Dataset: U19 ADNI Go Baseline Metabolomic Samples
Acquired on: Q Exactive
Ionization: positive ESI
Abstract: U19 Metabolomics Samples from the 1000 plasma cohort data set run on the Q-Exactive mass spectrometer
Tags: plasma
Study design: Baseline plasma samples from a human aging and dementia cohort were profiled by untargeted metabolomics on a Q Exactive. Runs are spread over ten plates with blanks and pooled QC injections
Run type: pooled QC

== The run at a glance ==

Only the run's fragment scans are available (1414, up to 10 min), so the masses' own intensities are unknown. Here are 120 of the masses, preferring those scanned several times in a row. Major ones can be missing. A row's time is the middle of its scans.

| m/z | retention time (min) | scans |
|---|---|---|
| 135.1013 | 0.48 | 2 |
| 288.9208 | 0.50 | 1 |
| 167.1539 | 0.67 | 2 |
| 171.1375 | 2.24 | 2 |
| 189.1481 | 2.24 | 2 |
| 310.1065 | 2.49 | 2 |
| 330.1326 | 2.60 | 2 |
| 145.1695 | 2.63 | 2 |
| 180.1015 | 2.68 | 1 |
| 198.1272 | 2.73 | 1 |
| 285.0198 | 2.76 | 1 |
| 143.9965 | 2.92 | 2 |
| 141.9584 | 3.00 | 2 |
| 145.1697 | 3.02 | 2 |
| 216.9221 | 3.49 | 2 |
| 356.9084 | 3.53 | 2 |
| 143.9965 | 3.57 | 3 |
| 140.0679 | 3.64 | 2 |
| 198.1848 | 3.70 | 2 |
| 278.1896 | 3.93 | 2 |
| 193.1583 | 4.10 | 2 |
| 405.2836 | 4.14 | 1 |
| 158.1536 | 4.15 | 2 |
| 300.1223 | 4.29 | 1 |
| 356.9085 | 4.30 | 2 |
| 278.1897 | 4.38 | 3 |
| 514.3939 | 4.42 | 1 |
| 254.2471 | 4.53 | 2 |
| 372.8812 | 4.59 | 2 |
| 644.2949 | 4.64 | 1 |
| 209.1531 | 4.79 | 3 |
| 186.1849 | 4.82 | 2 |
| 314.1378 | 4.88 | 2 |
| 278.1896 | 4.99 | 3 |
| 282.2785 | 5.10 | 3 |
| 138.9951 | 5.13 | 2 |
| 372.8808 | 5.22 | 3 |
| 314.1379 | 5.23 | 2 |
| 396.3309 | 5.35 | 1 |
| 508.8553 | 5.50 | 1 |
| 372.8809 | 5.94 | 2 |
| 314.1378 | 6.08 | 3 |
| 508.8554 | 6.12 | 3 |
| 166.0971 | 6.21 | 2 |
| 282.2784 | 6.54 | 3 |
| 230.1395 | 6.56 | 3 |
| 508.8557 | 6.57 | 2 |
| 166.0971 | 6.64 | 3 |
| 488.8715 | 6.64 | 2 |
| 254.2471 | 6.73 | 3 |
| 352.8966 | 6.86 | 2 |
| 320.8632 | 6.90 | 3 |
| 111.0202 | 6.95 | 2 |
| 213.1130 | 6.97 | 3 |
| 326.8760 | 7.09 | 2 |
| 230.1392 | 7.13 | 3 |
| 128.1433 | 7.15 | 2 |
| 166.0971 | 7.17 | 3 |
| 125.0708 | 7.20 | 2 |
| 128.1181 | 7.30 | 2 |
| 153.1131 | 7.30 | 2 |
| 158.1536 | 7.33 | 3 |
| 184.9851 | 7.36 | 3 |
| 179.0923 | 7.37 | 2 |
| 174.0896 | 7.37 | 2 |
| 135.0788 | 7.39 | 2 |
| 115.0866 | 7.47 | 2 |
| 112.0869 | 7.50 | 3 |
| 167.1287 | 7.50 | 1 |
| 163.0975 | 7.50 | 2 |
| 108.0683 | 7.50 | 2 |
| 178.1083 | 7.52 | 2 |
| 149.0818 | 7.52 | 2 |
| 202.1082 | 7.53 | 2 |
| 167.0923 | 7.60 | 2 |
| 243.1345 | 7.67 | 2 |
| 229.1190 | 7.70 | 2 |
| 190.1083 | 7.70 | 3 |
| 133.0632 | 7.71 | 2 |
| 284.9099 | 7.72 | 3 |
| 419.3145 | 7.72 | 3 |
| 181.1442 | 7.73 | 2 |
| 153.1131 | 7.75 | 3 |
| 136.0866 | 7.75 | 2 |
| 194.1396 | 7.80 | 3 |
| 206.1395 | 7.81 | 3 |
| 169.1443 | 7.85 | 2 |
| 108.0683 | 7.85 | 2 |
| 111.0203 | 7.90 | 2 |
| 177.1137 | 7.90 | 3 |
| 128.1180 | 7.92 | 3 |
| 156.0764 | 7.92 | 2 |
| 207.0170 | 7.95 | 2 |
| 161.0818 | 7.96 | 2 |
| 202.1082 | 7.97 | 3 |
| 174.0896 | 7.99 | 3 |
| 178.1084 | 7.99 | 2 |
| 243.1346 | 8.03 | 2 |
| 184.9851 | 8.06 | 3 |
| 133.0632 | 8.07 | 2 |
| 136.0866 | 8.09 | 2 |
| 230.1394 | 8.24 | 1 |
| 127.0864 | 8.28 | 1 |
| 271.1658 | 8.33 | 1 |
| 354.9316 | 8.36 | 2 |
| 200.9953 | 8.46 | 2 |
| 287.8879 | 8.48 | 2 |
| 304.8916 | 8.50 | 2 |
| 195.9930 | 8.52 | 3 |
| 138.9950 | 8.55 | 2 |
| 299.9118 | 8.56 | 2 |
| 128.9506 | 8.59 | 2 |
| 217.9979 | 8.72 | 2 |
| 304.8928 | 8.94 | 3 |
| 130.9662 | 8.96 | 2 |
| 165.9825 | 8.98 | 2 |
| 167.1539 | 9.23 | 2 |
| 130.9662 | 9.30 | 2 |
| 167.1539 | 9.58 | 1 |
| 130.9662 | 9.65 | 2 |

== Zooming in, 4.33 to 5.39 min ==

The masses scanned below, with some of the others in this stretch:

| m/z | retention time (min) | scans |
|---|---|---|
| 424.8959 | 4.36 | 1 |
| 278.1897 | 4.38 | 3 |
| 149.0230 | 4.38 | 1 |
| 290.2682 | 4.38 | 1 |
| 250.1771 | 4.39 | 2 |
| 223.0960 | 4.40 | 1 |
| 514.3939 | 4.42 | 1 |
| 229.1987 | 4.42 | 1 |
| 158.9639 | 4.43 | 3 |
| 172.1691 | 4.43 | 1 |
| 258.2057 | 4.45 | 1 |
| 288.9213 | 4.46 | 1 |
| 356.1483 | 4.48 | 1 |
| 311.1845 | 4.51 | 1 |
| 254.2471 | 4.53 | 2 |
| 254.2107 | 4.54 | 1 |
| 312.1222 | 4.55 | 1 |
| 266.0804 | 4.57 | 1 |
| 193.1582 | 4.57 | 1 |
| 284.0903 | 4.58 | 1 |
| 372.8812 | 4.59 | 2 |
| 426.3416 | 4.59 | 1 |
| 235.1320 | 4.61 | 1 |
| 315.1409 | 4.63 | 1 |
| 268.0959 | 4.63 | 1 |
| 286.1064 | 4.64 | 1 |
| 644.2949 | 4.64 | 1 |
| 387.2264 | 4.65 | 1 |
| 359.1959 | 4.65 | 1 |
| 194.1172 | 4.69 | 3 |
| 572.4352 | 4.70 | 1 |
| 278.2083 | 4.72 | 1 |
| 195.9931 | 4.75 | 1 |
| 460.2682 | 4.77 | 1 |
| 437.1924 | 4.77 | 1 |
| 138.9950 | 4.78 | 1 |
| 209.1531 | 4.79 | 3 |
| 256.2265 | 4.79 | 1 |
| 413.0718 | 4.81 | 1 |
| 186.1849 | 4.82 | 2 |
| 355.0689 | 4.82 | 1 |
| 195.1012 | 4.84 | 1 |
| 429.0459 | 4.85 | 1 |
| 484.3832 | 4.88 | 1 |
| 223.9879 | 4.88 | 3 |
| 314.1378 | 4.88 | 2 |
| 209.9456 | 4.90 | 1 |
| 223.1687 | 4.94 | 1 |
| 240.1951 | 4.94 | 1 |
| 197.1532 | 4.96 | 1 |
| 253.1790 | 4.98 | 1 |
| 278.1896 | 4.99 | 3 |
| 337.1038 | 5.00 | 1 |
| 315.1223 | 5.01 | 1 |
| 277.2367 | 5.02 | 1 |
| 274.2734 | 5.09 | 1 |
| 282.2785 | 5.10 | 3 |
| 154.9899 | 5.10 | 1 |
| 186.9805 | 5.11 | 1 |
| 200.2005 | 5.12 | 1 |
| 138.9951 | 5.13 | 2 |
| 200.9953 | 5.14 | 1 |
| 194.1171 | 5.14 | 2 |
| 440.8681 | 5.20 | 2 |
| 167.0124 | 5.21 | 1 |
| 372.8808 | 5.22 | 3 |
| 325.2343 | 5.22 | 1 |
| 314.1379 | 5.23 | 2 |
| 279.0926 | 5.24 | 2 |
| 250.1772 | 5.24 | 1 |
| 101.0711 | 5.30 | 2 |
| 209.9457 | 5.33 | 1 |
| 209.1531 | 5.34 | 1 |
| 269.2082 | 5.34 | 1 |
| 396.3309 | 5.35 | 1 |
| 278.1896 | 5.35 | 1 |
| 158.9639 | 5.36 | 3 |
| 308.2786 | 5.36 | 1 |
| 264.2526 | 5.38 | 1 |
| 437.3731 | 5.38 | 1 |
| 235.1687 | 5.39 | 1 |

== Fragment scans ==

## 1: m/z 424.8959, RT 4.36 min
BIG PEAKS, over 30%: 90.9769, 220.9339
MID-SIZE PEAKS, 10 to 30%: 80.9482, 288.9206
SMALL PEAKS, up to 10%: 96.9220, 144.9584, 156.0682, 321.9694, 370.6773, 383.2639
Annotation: Reads as inorganic or metal-containing ion. This scan alone may not settle the call. Estimated probability 0.78.

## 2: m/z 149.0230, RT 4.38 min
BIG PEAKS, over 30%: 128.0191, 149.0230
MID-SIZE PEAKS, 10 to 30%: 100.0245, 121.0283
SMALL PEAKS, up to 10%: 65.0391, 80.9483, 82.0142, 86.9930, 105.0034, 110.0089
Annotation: Ion formula C8H5O3+; adduct and structure open.

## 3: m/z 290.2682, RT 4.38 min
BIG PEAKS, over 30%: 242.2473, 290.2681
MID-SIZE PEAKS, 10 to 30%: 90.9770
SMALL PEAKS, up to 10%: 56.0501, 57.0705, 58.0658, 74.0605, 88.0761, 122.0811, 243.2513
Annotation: Ion C16H36NO3+, likely [M+H]+ of C16H35NO3; structure open. Estimated probability 0.87. Class: Organonitrogen compounds.
Peaks:
  56.0501 C3H6N+
  57.0705 C4H9+
  58.0658 C3H8N+
  74.0605 C3H8NO+
  88.0761 C4H10NO+
  122.0811 C4H12NO3+ loss of C12H24
  242.2473 C15H32NO+ loss of CH4O2
  290.2681 C16H36NO3+ precursor
Possible structures for C16H35NO3 [M+H]+ (probability):
  N,N-bis(2-hydroxyethyl)dodecan-1-amine oxide, CCCCCCCCCCCC[N+]([O-])(CCO)CCO, p=49%
  other, p=51%

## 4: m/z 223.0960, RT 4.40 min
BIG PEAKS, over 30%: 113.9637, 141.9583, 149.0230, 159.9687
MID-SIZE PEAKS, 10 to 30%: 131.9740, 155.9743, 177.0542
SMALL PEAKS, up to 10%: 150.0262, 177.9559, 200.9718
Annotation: C12H14O4, seen as [M+H]+; assigned to Diethyl phthalate, CCOC(=O)c1ccccc1C(=O)OCC. Much of the strong signal is not assigned to this ion.

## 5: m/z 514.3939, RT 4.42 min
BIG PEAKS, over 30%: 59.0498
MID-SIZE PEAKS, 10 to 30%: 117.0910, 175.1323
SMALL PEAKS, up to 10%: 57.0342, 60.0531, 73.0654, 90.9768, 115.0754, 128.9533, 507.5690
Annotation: Ion C25H56NO9+, likely [M+NH4]+ of C25H52O9; structure open. Estimated probability 0.90. Class: Organooxygen compounds.
Peaks:
  57.0342 C3H5O+
  59.0498 C3H7O+
  117.0910 C6H13O2+
  175.1323 C9H19O3+
Possible structures for C25H52O9 [M+NH4]+ (probability):
  COC(C)COC(C)COC(C)COC(C)COC(C)COC(C)COC(C)COC(C)CO, p=17%
  COCC(C)OCC(C)OCC(C)OCC(C)OCC(C)OCC(C)OCC(C)OCC(C)O, p=9%
  other, p=74%

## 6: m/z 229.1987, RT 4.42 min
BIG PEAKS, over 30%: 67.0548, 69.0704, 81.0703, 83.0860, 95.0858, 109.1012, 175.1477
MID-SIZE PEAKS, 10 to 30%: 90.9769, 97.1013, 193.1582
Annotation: Ion formula C13H26NO2+; adduct and structure open. The selected precursor is its M+1 isotope peak. Estimated probability 0.98.

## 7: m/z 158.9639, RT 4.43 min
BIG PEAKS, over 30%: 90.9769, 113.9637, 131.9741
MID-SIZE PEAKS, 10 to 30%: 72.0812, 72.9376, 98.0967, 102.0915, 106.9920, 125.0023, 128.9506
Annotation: Reads as salt cluster ion. Estimated probability 0.80.

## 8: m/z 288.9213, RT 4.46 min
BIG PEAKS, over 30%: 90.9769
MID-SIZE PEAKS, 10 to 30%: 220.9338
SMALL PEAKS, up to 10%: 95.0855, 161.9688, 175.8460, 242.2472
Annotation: Reads as inorganic or metal-containing ion. Estimated probability 0.80.

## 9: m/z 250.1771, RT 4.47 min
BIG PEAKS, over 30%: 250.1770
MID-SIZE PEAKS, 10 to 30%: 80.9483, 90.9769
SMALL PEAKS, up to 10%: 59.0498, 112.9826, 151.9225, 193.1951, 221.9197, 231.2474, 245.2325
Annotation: Ion formula C13H25NNaO2+; adduct and structure open. This ion alone may not settle the call.

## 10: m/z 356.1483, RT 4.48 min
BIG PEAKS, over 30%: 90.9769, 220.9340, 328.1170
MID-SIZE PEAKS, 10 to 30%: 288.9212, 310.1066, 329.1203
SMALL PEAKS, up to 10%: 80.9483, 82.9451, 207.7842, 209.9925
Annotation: Losses from the precursor: C2H4 to 328.1170, C2H6O to 310.1066.

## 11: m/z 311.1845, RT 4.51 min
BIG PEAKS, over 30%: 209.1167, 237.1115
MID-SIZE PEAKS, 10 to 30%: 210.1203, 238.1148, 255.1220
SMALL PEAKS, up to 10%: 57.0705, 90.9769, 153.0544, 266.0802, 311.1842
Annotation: Ion C17H27O5+, likely [M+H]+ of C17H26O5; structure open. Estimated probability 0.80.
Peaks:
  57.0705 C4H9+
  153.0544 C8H9O3+ loss of C9H18O2
  209.1167 C12H17O3+ loss of C5H10O2
  237.1115 C13H17O4+ loss of C4H10O
  255.1220 C13H19O5+ loss of C4H8
  311.1842 C17H27O5+ precursor

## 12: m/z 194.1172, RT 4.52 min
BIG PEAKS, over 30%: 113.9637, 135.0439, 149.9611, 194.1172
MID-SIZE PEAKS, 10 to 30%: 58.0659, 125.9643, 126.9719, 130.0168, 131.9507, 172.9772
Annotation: Ion formula C11H16NO2+; adduct and structure open. This scan alone may not settle the call. Much of the strong signal is not assigned to this ion.

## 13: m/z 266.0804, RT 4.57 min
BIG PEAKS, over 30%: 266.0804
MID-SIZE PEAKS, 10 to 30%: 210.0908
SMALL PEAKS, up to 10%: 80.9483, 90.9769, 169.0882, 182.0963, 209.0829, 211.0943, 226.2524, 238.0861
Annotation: Best ion formula, uncertain: C16H12NO3+. Estimated probability 0.61.
Peaks:
  182.0963 C13H12N+ loss of C3O3
  209.0829 C14H11NO+•
  210.0908 C14H12NO+ loss of C2O2
  238.0861 C15H12NO2+ loss of CO
  266.0804 C16H12NO3+ precursor

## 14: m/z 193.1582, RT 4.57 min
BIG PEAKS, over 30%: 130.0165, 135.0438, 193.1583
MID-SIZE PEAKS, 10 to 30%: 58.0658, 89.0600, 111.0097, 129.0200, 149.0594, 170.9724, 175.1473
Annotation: Best ion formula, uncertain: C13H21O+. May be an in-source fragment. Much of the strong signal is not assigned to this ion.

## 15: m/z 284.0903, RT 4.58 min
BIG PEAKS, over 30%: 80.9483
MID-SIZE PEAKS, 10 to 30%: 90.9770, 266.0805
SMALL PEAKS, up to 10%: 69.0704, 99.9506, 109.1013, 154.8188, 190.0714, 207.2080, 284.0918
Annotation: Losses from the precursor: H2O to 266.0805. Small ions: 109.1013 C8H13+.

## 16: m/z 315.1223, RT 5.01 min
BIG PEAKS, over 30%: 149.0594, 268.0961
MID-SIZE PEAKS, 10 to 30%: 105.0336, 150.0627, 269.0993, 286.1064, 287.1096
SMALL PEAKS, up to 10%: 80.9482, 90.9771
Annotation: [M+H]+ of C18H18O5; best candidate, uncertain: Diethylene glycol dibenzoate, O=C(OCCOCCOC(=O)c1ccccc1)c1ccccc1. Much of the strong signal is not assigned to this ion.

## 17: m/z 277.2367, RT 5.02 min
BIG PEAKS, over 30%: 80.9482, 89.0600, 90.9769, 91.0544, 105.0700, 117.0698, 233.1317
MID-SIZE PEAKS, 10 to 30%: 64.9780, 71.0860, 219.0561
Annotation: Small ions: 89.0600 C4H9O2+, 71.0860 C5H11+.

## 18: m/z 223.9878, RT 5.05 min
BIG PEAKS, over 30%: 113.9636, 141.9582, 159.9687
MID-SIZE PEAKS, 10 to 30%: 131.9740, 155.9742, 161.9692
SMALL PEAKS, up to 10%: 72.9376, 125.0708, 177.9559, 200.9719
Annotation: Reads as inorganic or metal-containing ion. Estimated probability 0.80.

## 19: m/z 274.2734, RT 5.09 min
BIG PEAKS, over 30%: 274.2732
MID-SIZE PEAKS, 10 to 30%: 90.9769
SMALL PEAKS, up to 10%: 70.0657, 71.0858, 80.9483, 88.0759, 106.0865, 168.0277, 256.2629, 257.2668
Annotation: Ion formula C16H36NO2+; adduct and structure open.

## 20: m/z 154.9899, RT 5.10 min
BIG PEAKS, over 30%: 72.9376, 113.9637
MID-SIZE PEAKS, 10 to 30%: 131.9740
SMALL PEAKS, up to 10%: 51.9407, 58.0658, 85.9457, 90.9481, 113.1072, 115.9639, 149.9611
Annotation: Reads as inorganic or metal-containing ion. Estimated probability 0.80.

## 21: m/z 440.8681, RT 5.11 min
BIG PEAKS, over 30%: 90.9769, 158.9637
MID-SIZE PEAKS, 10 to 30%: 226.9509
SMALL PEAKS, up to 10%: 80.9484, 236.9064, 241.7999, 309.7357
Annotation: Reads as inorganic or metal-containing ion. Estimated probability 0.80.

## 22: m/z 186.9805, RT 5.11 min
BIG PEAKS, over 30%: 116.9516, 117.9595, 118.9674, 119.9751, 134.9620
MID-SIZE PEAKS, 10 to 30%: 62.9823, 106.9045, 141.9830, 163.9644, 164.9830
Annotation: Reads as inorganic or metal-containing ion. Estimated probability 0.80.

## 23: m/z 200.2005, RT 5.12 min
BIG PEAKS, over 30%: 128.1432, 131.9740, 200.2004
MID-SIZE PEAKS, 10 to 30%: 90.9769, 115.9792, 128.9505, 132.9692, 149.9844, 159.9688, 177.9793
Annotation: Ion formula C12H26NO+; adduct and structure open. This scan alone may not settle the call. Much of the strong signal is not assigned to this ion.

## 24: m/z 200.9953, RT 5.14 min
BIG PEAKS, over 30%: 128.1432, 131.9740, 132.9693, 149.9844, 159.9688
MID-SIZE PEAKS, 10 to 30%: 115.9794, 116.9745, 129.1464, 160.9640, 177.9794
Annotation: Reads as inorganic or metal-containing ion. Estimated probability 0.80.

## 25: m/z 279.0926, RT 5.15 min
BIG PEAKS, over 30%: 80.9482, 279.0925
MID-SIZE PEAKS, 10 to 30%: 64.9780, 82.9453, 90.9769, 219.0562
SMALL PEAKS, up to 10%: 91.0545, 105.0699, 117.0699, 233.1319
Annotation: Ion formula C18H16OP+; adduct and structure open.

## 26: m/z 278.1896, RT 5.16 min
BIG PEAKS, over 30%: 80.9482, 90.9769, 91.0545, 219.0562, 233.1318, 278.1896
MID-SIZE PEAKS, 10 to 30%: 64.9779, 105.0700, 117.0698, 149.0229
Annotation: Ion formula C20H24N+; adduct and structure open.

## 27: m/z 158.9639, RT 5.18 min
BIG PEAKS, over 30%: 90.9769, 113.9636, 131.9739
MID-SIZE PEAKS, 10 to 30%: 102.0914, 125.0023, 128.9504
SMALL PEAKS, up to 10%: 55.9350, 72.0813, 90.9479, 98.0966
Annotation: Reads as salt cluster ion. Estimated probability 0.80.

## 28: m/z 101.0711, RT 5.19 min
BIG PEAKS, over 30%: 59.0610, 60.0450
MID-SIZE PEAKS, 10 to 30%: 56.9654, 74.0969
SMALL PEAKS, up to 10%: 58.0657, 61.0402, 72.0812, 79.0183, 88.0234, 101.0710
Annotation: Best ion formula, uncertain: C4H9N2O+. Estimated probability 0.88.
Peaks:
  59.0610 C2H7N2+ loss of C2H2O
  60.0450 C2H6NO+ loss of C2H3N
  101.0710 C4H9N2O+ precursor

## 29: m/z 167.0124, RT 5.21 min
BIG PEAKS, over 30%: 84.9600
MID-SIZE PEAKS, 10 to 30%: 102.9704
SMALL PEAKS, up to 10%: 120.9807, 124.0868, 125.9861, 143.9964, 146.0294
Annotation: Reads as inorganic or metal-containing ion. Estimated probability 0.80.

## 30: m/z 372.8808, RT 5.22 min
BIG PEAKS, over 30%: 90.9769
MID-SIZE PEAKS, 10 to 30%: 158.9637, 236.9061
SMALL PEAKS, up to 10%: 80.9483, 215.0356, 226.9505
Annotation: Reads as inorganic or metal-containing ion. Estimated probability 0.80.

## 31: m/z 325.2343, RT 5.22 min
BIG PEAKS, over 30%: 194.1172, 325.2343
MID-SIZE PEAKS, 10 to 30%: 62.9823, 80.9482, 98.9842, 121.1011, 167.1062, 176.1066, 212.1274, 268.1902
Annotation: Ion formula C17H34NaO4+; adduct and structure open. This ion alone may not settle the call. Much of the strong signal is not assigned to this ion.

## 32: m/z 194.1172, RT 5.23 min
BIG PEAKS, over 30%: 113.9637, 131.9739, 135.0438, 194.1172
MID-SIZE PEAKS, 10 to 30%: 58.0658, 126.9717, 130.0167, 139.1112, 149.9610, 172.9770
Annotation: Ion formula C11H16NO2+; adduct and structure open. This scan alone may not settle the call. Much of the strong signal is not assigned to this ion.

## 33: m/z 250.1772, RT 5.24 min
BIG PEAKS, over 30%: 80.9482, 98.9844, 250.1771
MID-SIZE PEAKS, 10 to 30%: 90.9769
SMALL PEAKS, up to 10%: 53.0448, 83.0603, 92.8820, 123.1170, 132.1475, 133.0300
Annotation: Ion formula C13H25NNaO2+; adduct and structure open. This ion alone may not settle the call.

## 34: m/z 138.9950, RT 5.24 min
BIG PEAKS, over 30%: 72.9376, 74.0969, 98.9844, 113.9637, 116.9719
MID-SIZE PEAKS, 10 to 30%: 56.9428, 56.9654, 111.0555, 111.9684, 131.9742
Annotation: Reads as inorganic or metal-containing ion. Estimated probability 0.80.

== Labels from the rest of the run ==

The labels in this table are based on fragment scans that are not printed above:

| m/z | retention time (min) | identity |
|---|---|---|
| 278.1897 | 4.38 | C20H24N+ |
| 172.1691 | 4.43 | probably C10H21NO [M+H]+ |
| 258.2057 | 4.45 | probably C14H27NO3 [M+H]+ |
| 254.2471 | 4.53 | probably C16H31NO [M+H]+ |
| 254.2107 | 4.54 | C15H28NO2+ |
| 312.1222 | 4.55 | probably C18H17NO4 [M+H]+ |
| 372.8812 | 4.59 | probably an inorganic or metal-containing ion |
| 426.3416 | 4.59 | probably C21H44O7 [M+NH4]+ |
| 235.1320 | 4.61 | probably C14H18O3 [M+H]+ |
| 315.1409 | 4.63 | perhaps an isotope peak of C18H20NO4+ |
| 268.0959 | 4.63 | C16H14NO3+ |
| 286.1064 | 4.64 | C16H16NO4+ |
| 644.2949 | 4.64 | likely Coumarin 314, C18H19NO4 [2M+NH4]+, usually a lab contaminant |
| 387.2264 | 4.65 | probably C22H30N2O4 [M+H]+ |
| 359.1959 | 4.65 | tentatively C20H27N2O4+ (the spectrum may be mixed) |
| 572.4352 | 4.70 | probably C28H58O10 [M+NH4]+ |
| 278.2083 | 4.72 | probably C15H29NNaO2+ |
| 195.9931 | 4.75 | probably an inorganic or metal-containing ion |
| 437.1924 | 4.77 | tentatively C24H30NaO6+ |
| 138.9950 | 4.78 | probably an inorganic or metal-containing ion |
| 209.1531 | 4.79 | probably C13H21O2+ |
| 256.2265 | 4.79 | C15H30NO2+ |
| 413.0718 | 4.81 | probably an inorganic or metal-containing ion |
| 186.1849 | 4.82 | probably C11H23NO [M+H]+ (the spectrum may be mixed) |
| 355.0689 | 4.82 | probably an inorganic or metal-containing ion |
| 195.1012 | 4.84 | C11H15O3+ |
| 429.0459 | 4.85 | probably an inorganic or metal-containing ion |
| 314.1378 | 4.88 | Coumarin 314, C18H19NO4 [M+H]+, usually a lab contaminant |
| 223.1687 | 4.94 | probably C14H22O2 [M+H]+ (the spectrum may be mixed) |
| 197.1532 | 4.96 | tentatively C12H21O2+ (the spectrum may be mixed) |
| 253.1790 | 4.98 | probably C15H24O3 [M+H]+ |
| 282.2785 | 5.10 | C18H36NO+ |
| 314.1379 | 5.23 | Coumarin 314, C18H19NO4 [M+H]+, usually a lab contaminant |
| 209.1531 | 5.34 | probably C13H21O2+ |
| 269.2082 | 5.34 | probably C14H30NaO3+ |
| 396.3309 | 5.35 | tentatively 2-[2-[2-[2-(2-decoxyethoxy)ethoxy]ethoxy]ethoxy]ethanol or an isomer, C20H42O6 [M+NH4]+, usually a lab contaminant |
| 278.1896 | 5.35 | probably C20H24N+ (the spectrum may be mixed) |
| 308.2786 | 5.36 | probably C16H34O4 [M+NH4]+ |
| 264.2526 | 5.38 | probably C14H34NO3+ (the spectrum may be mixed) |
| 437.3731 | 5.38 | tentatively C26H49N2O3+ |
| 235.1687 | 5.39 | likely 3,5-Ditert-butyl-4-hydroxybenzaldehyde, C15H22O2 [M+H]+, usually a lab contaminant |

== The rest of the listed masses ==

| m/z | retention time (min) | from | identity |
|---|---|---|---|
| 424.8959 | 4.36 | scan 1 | probably an inorganic or metal-containing ion |
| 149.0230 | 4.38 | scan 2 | probably C8H5O3+ |
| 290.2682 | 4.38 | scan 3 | probably C16H35NO3 [M+H]+ |
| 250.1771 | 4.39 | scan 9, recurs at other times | probably C13H25NNaO2+ (perhaps background, or a peak's tail) |
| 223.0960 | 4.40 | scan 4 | likely Diethyl phthalate, C12H14O4 [M+H]+ (the spectrum may be mixed), usually a lab contaminant |
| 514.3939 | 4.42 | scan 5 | probably C25H52O9 [M+NH4]+ |
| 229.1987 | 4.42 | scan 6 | perhaps an isotope peak of C13H26NO2+ |
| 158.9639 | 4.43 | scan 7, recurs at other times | probably a salt cluster ion (perhaps background, or a peak's tail) |
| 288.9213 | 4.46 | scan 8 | probably an inorganic or metal-containing ion |
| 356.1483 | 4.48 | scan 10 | unlabelled |
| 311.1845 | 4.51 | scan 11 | probably C17H26O5 [M+H]+ |
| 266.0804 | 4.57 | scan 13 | tentatively C16H12NO3+ |
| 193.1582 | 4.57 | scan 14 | tentatively C13H21O+ (the spectrum may be mixed) |
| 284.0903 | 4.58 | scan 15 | unlabelled |
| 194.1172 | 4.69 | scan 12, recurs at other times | probably C11H16NO2+ (the spectrum may be mixed) (perhaps background, or a peak's tail) |
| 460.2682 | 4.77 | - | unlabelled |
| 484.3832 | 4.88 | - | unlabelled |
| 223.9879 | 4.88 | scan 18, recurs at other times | probably an inorganic or metal-containing ion (perhaps background, or a peak's tail) |
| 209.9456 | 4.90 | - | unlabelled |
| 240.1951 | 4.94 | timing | probably [M+NH4]+ of the molecule that gives 223.1687 (C14H22O2) |
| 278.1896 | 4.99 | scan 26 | probably C20H24N+ |
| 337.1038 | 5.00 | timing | probably [M+Na]+ of the molecule that gives 315.1223 (tentatively Diethylene glycol dibenzoate), usually a lab contaminant |
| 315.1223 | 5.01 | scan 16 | tentatively Diethylene glycol dibenzoate, C18H18O5 [M+H]+ (the spectrum may be mixed), usually a lab contaminant |
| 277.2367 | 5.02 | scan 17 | unlabelled |
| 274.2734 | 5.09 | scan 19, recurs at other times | probably C16H36NO2+ (perhaps background, or a peak's tail) |
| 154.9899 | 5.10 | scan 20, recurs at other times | probably an inorganic or metal-containing ion (perhaps background, or a peak's tail) |
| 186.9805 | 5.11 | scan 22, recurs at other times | probably an inorganic or metal-containing ion (perhaps background, or a peak's tail) |
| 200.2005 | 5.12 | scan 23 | probably C12H26NO+ (the spectrum may be mixed) |
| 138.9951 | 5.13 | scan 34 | probably an inorganic or metal-containing ion |
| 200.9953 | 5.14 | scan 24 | probably an inorganic or metal-containing ion |
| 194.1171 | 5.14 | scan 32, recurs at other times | probably C11H16NO2+ (the spectrum may be mixed) (perhaps background, or a peak's tail) |
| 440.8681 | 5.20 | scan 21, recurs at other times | probably an inorganic or metal-containing ion (perhaps background, or a peak's tail) |
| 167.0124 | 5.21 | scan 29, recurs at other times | probably an inorganic or metal-containing ion (perhaps background, or a peak's tail) |
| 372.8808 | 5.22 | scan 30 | probably an inorganic or metal-containing ion |
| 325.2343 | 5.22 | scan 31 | probably C17H34NaO4+ (the spectrum may be mixed) |
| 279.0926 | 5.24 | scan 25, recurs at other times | probably C18H16OP+ (perhaps background, or a peak's tail) |
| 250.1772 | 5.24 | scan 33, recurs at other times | probably C13H25NNaO2+ (perhaps background, or a peak's tail) |
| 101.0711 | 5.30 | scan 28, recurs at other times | tentatively C4H9N2O+ (perhaps background, or a peak's tail) |
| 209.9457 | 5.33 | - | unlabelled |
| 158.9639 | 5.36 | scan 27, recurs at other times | probably a salt cluster ion (perhaps background, or a peak's tail) |

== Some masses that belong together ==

- At 4.94 min, 2 masses probably come from one molecule, C14H22O2: 223.1687 [M+H]+ and 240.1951 [M+NH4]+.
- At 5.01 min, 2 masses probably come from one molecule, tentatively Diethylene glycol dibenzoate (C18H18O5), usually a lab contaminant: 315.1223 [M+H]+ and 337.1038 [M+Na]+.